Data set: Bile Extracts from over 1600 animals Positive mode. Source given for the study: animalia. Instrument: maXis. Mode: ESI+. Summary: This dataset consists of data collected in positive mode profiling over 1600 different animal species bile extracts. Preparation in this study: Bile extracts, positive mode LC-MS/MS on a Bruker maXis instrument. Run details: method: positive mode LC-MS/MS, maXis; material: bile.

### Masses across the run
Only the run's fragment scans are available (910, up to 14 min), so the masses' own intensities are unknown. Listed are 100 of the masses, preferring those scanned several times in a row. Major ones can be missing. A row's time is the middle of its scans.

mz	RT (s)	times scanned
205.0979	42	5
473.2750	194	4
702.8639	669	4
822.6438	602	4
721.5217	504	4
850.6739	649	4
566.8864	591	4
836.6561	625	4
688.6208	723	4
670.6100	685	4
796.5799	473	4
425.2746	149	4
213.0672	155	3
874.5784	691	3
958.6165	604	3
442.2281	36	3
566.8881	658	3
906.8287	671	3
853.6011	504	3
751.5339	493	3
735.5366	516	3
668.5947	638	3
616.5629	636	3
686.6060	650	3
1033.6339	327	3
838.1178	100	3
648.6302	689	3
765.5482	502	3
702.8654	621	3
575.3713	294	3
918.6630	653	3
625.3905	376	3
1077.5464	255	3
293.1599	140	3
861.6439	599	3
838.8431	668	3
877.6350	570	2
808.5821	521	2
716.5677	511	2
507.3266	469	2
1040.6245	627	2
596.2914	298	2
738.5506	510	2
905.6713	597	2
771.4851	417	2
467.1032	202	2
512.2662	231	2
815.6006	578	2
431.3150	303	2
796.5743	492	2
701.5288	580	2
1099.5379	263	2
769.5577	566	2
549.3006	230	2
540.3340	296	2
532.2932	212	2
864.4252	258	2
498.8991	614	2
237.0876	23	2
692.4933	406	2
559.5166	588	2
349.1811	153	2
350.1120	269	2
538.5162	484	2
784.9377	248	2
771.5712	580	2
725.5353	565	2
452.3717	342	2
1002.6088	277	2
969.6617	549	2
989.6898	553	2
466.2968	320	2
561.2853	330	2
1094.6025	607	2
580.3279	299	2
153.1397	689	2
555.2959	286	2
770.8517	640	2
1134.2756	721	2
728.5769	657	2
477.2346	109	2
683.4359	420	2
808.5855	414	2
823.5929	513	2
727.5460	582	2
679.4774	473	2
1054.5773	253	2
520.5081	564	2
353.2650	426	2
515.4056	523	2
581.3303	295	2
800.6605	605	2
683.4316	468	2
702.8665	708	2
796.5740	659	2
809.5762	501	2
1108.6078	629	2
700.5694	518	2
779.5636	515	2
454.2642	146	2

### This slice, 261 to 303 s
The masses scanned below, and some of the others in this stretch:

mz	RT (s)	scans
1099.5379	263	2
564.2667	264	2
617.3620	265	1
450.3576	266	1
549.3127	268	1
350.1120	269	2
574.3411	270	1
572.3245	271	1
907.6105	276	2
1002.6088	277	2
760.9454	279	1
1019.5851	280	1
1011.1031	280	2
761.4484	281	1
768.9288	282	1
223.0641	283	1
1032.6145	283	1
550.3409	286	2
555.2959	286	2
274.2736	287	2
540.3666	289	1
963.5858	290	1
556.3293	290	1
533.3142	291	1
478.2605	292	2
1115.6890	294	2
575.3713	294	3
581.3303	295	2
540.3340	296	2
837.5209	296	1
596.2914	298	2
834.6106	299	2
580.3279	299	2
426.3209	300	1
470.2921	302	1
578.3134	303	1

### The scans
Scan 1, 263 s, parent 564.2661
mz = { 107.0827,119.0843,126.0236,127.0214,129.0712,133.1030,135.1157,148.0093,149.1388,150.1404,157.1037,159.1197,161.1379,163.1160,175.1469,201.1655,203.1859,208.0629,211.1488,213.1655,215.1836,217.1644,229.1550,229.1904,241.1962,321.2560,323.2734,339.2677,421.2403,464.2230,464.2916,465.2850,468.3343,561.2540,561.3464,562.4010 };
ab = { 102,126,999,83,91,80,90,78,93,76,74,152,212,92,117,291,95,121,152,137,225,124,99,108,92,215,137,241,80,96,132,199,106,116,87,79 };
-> Likely formula C26H45NO8S2 ([M+H]+, ion C26H46NO8S2+). Confidence 0.84.
Peak formulas, by exact mass: 126.0236: C2H8NO3S+ | 127.0214: C6H7OS+ | 129.0712: C10H9+ | 159.1197: C9H19S+ | 163.1160: C8H19OS+ | 201.1655: C15H21+ | 211.1488: C16H19+ | 213.1655: C16H21+ | 215.1836: C13H27S+ | 217.1644: C12H25OS+ | 241.1962: C18H25+ | 323.2734: C24H35+ | 339.2677: C24H35O+ | 421.2403: C24H37O4S+ | 464.2916: C23H46NO4S2+ loss of C3O4 | 465.2850: C26H41O7+ | 468.3343: C26H46NO6+ loss of O2S2
Ranked candidates for C26H45NO8S2 [M+H]+: taurolithocholate sulfate, CC(CCC(=O)NCCS(=O)(=O)O)C1CCC2C3CCC4CC(OS(=O)(=O)O)CCC4(C)C3CCC12C 0.47 | CC(CCC(=O)NCCS(=O)(=O)O)C1CCC2C3C(O)CC4CC(S(=O)(=O)O)CCC4(C)C3CCC12C 0.19 | other 0.34

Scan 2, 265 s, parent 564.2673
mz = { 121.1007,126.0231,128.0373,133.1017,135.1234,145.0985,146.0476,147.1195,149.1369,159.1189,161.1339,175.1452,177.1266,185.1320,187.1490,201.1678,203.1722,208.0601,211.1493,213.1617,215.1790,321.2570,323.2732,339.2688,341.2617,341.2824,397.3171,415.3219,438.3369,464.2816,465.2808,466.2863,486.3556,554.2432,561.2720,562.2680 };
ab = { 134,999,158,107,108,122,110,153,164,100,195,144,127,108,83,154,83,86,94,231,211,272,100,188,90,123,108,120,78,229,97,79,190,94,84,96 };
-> Likely formula C26H45NO8S2 ([M+H]+, ion C26H46NO8S2+). Confidence 0.77. Class: Steroids and steroid derivatives. This scan alone may not settle the call.
Peak formulas, by exact mass: 121.1007: C9H13+ | 126.0231: C2H8NO3S+ | 133.1017: C10H13+ | 161.1339: C12H17+ | 185.1320: C14H17+ | 187.1490: C14H19+ | 201.1678: C12H25S+ | 208.0601: C10H10NO4+ | 211.1493: C16H19+ | 215.1790: C16H23+ | 321.2570: C24H33+ | 323.2732: C24H35+ | 339.2688: C24H35O+ | 397.3171: C24H45O2S+ | 466.2863: C22H44NO7S+ loss of C4H2OS
Ranked candidates for C26H45NO8S2 [M+H]+: taurolithocholate sulfate, CC(CCC(=O)NCCS(=O)(=O)O)C1CCC2C3CCC4CC(OS(=O)(=O)O)CCC4(C)C3CCC12C 0.34 | CC(CCC(=O)NCCS(=O)(=O)O)C1CCC2C3C(O)CC4CC(S(=O)(=O)O)CCC4(C)C3CCC12C 0.14 | other 0.52

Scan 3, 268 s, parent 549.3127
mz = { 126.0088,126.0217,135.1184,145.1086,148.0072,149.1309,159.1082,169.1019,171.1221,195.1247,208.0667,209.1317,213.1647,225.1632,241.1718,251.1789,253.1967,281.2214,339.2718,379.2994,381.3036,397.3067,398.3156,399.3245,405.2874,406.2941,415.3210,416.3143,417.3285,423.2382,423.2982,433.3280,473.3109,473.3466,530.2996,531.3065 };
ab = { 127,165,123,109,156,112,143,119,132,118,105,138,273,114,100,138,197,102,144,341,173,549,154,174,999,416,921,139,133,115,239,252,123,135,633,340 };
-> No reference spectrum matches. No formula scored well. Precursor loses H2O to 531.3065. Low-mass fragments fit 169.1019 C13H13+, 135.1184 C10H15+.

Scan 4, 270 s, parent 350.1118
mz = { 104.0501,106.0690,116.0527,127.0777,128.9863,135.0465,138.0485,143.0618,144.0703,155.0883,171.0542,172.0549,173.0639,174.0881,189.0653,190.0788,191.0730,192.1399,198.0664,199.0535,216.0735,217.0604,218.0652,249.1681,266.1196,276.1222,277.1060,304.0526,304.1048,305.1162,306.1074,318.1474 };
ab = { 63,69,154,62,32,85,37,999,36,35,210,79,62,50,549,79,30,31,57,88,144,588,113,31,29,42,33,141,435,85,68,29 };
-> Best ion formula, uncertain: C19H16N3O4+. Confidence 0.77.
Peak formulas, by exact mass: 104.0501: C7H6N+ | 143.0618: C9H7N2+ | 171.0542: C7H9NO4+• | 189.0653: C10H9N2O2+ | 198.0664: C11H8N3O+ | 217.0604: C11H9N2O3+

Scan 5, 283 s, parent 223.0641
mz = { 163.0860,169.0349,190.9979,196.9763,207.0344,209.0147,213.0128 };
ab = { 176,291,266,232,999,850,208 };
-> Likely metal adduct ion. Confidence 0.67.

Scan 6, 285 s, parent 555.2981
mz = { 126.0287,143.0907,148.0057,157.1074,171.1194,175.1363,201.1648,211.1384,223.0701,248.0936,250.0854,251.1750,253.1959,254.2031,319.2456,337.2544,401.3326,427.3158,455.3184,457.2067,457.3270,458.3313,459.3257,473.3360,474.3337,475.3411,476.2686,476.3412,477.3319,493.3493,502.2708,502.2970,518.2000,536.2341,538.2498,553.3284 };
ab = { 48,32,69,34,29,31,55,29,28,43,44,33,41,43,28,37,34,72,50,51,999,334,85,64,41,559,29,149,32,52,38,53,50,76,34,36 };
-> The ion is C27H48NaO8S+. This scan alone may not settle the call.

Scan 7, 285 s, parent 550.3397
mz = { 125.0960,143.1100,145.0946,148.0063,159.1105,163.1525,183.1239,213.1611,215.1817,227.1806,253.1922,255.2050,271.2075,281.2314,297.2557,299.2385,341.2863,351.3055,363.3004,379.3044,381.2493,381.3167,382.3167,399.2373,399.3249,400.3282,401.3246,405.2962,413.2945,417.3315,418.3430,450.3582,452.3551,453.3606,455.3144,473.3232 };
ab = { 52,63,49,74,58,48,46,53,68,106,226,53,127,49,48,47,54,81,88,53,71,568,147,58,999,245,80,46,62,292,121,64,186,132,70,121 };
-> The ion is C27H52NO8S+.

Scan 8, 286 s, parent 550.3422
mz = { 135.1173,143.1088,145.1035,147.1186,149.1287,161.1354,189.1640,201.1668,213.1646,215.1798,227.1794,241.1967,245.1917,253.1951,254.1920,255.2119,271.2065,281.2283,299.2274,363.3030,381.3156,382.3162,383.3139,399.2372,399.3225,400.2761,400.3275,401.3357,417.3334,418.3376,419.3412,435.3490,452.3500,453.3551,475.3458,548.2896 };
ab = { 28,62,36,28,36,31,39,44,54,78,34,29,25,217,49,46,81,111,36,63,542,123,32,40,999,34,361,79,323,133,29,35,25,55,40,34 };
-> The ion is C27H52NO8S+.

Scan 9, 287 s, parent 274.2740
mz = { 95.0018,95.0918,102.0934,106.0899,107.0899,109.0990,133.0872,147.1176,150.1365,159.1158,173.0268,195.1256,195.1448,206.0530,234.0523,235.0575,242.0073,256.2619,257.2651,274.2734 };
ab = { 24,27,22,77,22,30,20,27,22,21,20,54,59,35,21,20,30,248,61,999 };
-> Best ion formula, uncertain: C16H36NO2+.

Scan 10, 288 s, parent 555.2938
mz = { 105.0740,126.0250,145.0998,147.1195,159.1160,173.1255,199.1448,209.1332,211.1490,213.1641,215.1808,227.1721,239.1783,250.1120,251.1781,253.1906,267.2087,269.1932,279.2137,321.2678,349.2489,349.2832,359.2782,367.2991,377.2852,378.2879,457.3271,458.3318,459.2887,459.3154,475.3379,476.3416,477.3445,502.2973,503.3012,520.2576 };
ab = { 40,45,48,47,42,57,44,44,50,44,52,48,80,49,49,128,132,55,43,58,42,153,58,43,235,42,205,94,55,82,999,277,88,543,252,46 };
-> Likely formula C27H48O8S ([M+Na]+, ion C27H48NaO8S+). Confidence 0.85. Class: Steroids and steroid derivatives.
Peak formulas, by exact mass: 105.0740: C5H13S+ | 213.1641: C16H21+ | 215.1808: C16H23+ | 459.2887: C26H44NaO3S+ loss of CH4O5 | 475.3379: C27H48NaO5+ loss of SO3

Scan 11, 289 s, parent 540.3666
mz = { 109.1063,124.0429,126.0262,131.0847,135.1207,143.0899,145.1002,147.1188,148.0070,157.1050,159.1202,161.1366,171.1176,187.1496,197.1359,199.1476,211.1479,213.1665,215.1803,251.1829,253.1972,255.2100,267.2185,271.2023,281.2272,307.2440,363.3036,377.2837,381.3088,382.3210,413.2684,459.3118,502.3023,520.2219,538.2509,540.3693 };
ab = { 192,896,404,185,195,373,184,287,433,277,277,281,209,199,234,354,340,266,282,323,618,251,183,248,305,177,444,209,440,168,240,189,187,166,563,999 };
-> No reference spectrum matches. No formula scored well. Low-mass fragments fit 171.1176 C13H15+.

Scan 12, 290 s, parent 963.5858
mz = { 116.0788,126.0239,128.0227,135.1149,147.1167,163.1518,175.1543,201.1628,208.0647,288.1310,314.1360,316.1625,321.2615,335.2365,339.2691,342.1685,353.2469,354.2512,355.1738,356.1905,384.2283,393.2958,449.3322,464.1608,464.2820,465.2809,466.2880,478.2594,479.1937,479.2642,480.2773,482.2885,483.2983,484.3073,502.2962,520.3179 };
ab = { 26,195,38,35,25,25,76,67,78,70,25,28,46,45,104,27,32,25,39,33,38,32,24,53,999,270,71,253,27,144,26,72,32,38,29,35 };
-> Best ion formula, uncertain: C53H84N2NaO12+. This ion alone may not settle the call. Confidence 0.65.
Peak formulas, by exact mass: 288.1310: C9H22NO9+

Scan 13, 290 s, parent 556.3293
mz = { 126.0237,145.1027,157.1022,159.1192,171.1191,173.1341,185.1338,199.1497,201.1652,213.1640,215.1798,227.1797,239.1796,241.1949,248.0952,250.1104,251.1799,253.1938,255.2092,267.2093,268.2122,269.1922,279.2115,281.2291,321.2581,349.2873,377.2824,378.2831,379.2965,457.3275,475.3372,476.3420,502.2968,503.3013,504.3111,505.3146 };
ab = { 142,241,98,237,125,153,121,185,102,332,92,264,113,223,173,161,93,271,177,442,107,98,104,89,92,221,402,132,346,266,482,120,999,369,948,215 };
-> Likely CC(CCC(O)C(C)C(=O)NCCS(=O)(=O)O)C1CCC2C3C(O)CC4CC(O)CCC4(C)C3CC(O)C12C or a close isomer (C29H51NO8S, [M+H-H2O]+). Confidence 0.71.
Peak formulas, by exact mass: 145.1027: C11H13+ | 157.1022: C12H13+ | 173.1341: C13H17+ | 185.1338: C14H17+ | 199.1497: C15H19+ | 201.1652: C15H21+ | 213.1640: C16H21+ | 215.1798: C16H23+ | 227.1797: C17H23+ | 239.1796: C18H23+ | 241.1949: C18H25+ | 248.0952: C10H18NO4S+ | 250.1104: C10H20NO4S+ | 251.1799: C19H23+ | 269.1922: C19H25O+ | 279.2115: C21H27+

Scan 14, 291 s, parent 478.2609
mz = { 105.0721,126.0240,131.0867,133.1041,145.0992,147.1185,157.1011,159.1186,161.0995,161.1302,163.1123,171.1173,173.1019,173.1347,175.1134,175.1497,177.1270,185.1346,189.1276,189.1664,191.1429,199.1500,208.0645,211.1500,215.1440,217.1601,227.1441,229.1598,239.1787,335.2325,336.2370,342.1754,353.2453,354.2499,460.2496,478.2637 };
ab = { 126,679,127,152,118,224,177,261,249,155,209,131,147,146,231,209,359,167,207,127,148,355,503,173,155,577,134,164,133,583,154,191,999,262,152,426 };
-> Likely formula C26H39NO5S ([M+H]+, ion C26H40NO5S+). Confidence 0.91.
Peak formulas, by exact mass: 131.0867: C10H11+ | 133.1041: C7H17S+ | 147.1185: C11H15+ | 157.1011: C12H13+ | 159.1186: C12H15+ | 161.0995: C8H17OS+ | 163.1123: C11H15O+ | 171.1173: C13H15+ | 175.1134: C12H15O+ | 175.1497: C13H19+ | 177.1270: C12H17O+ | 189.1276: C13H17O+ | 191.1429: C13H19O+ | 199.1500: C15H19+ | 208.0645: C7H14NO4S+ | 211.1500: C16H19+ | 215.1440: C15H19O+ | 217.1601: C15H21O+ | 227.1441: C16H19O+ | 229.1598: C16H21O+ | 239.1787: C18H23+ | 342.1754: C17H28NO4S+ | 478.2637: C26H40NO5S+ precursor
Ranked candidates: CC(CCC(=O)NCCS(=O)(=O)O)C1CCC2C3C=CC4=CC(=O)CCC4(C)C3CCC12C as [M+H]+ (in silico) 0.17 | CC(CCC(=O)NCCS(=O)(=O)O)C1CCC2C3C(O)CC4=CC(=O)CCC4(C)C3CCC12C as [M+H-H2O]+ 0.06 | other 0.77

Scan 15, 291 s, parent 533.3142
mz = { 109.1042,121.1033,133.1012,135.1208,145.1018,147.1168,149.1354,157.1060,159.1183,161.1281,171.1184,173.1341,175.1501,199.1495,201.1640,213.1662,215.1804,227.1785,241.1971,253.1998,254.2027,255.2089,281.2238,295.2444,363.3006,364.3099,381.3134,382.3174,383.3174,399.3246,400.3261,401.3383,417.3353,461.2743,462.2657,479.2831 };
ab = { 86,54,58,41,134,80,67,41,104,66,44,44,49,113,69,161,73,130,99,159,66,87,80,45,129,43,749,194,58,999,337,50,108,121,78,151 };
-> Comes out with scan 10, and together they fit one molecule, C27H48O8S, as [M+Na]+ there and [M+H]+ here. That would make the ion C27H49O8S+.

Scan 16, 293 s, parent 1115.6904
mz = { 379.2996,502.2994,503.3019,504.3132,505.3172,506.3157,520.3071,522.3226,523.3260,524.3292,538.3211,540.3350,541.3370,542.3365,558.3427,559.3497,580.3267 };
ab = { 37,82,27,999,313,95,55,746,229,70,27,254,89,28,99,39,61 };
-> The ion is C58H103N2O14S2+.

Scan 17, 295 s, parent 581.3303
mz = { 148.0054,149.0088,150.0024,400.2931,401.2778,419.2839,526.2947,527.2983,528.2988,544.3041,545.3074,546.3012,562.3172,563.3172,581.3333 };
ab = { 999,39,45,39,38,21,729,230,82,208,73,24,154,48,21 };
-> The ion is C29H51NNaO7S+. What was isolated is the M+1 isotope of that ion. Confidence 0.90.

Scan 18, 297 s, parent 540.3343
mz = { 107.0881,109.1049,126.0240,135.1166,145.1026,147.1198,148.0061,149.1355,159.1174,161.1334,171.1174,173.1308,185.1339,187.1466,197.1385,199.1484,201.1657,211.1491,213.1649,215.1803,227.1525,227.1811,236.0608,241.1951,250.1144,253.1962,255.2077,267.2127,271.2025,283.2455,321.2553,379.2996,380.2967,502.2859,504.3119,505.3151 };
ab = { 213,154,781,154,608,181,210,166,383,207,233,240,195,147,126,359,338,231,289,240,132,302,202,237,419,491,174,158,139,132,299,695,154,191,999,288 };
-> The ion is C29H50NO6S+. Confidence 0.99.
Peak formulas, by exact mass: 135.1166: C10H15+ | 145.1026: C11H13+ | 147.1198: C8H19S+ | 148.0061: C4H6NO3S+ | 159.1174: C12H15+ | 161.1334: C12H17+ | 171.1174: C13H15+ | 185.1339: C14H17+ | 199.1484: C15H19+ | 201.1657: C15H21+ | 211.1491: C16H19+ | 213.1649: C16H21+ | 215.1803: C16H23+ | 227.1811: C17H23+ | 236.0608: C8H14NO5S+ | 241.1951: C18H25+ | 253.1962: C19H25+ | 267.2127: C20H27+ | 283.2455: C18H35S+ | 379.2996: C27H39O+ | 380.2967: C26H38NO+
Ranked candidates for C29H51NO7S [M+H-H2O]+: CC(CCCC(C)C1CCC2C3C(O)CC4CC(O)CCC4(C)C3CC(O)C12C)C(=O)NCCS(=O)(=O)O 0.26 | other 0.74

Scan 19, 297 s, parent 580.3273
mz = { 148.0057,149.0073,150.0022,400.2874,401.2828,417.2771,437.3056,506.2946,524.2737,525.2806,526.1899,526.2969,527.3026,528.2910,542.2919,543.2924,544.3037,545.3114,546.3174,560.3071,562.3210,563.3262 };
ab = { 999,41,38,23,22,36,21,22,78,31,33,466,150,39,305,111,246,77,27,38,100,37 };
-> Tentatively CC(CCCC(C)C1CCC2C3C(O)CC4CC(O)CCC4(C)C3CC(O)C12C)C(=O)NCCS(=O)(=O)O or a related isomer (C29H51NO7S, [M+Na]+). Confidence 0.51.
Peak formulas, by exact mass: 148.0057: C4H6NO3S+ | 562.3210: C29H49NNaO6S+ loss of H2O
Ranked candidates for C29H51NO7S [M+Na]+: CC(CCCC(C)C1CCC2C3C(O)CC4CC(O)CCC4(C)C3CC(O)C12C)C(=O)NCCS(=O)(=O)O 0.11 | CC(CCCC(C)C1CCC2C3C(O)CC4CC(O)CC(O)C4(C)C3CCC12C)C(=O)NCCS(=O)(=O)O 0.05 | other 0.84

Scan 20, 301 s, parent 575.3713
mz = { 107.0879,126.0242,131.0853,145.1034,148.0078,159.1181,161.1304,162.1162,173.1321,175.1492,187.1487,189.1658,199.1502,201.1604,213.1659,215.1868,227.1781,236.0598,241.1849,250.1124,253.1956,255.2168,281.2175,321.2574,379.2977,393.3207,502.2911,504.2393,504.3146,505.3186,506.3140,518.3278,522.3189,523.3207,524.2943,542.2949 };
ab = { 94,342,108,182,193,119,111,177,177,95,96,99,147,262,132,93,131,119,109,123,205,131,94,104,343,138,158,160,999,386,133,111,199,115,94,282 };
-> Appears at about the same time as scan 19, and the two masses fit one molecule, C29H51NO7S, as [M+Na]+ there and [M+NH4]+ here. The ion is then C29H55N2O7S+.
Peak formulas, by exact mass: 126.0242: C5H6N2S+• | 131.0853: C10H11+ | 148.0078: C4H6NO3S+ | 159.1181: C12H15+ | 162.1162: C10H14N2+• | 173.1321: C13H17+ | 175.1492: C13H19+ | 187.1487: C14H19+ | 189.1658: C14H21+ | 199.1502: C15H19+ | 201.1604: C10H21N2O2+ | 213.1659: C16H21+ | 236.0598: C8H14NO5S+ | 241.1849: C17H23N+• | 250.1124: C10H20NO4S+ | 253.1956: C19H25+ | 255.2168: C16H31S+ | 321.2574: C16H37N2O2S+ | 504.3146: C29H46NO4S+ | 506.3140: C25H48NO7S+ loss of C4H7N | 523.3207: C28H47N2O5S+
Ranked candidates for C29H51NO7S [M+NH4]+: CC(CCCC(C)C1CCC2C3C(O)CC4CC(O)CCC4(C)C3CC(O)C12C)C(=O)NCCS(=O)(=O)O 0.39 | other 0.61

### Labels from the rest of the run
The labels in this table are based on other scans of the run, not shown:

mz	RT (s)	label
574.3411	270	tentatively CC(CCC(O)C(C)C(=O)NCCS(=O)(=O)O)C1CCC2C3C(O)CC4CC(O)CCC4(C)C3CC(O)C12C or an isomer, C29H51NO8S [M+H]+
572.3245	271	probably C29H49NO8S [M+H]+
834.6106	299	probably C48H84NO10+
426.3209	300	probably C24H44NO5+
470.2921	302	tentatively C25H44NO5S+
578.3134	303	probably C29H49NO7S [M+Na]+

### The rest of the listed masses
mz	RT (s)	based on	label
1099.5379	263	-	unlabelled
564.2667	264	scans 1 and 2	probably C26H45NO8S2 [M+H]+
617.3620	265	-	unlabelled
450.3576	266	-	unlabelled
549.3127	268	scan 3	unlabelled
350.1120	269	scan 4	tentatively C19H16N3O4+
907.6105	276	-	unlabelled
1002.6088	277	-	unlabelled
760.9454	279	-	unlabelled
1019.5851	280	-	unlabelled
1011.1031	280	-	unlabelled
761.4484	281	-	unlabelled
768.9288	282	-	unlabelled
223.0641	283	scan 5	probably a metal adduct ion
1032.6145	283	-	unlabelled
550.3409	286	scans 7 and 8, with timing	probably [M+NH4]+ of the molecule that gives 555.2959 (C27H48O8S)
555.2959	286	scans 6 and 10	probably C27H48O8S [M+Na]+
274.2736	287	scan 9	tentatively C16H36NO2+
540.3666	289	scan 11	unlabelled
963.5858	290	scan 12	tentatively C53H84N2NaO12+
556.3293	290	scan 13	likely CC(CCC(O)C(C)C(=O)NCCS(=O)(=O)O)C1CCC2C3C(O)CC4CC(O)CCC4(C)C3CC(O)C12C or an isomer, C29H51NO8S [M+H-H2O]+
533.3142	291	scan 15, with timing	probably [M+H]+ of the molecule that gives 555.2959 (C27H48O8S)
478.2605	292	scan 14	probably C26H39NO5S [M+H]+
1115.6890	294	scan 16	probably C58H103N2O14S2+
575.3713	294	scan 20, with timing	probably [M+NH4]+ of the molecule that gives 580.3279 (C29H51NO7S)
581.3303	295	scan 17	perhaps an isotope peak of C29H51NNaO7S+
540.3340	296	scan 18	C29H50NO6S+
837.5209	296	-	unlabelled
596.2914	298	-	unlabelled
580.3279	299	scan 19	tentatively CC(CCCC(C)C1CCC2C3C(O)CC4CC(O)CCC4(C)C3CC(O)C12C)C(=O)NCCS(=O)(=O)O or an isomer, C29H51NO7S [M+Na]+

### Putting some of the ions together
- At 286 s, 3 masses probably come from one molecule, C27H48O8S: 555.2959 [M+Na]+, 533.3142 [M+H]+ and 550.3409 [M+NH4]+.
- At 299 s, 2 masses probably come from one molecule, tentatively CC(CCCC(C)C1CCC2C3C(O)CC4CC(O)CCC4(C)C3CC(O)C12C)C(=O)NCCS(=O)(=O)O or an isomer (C29H51NO7S): 580.3279 [M+Na]+ and 575.3713 [M+NH4]+.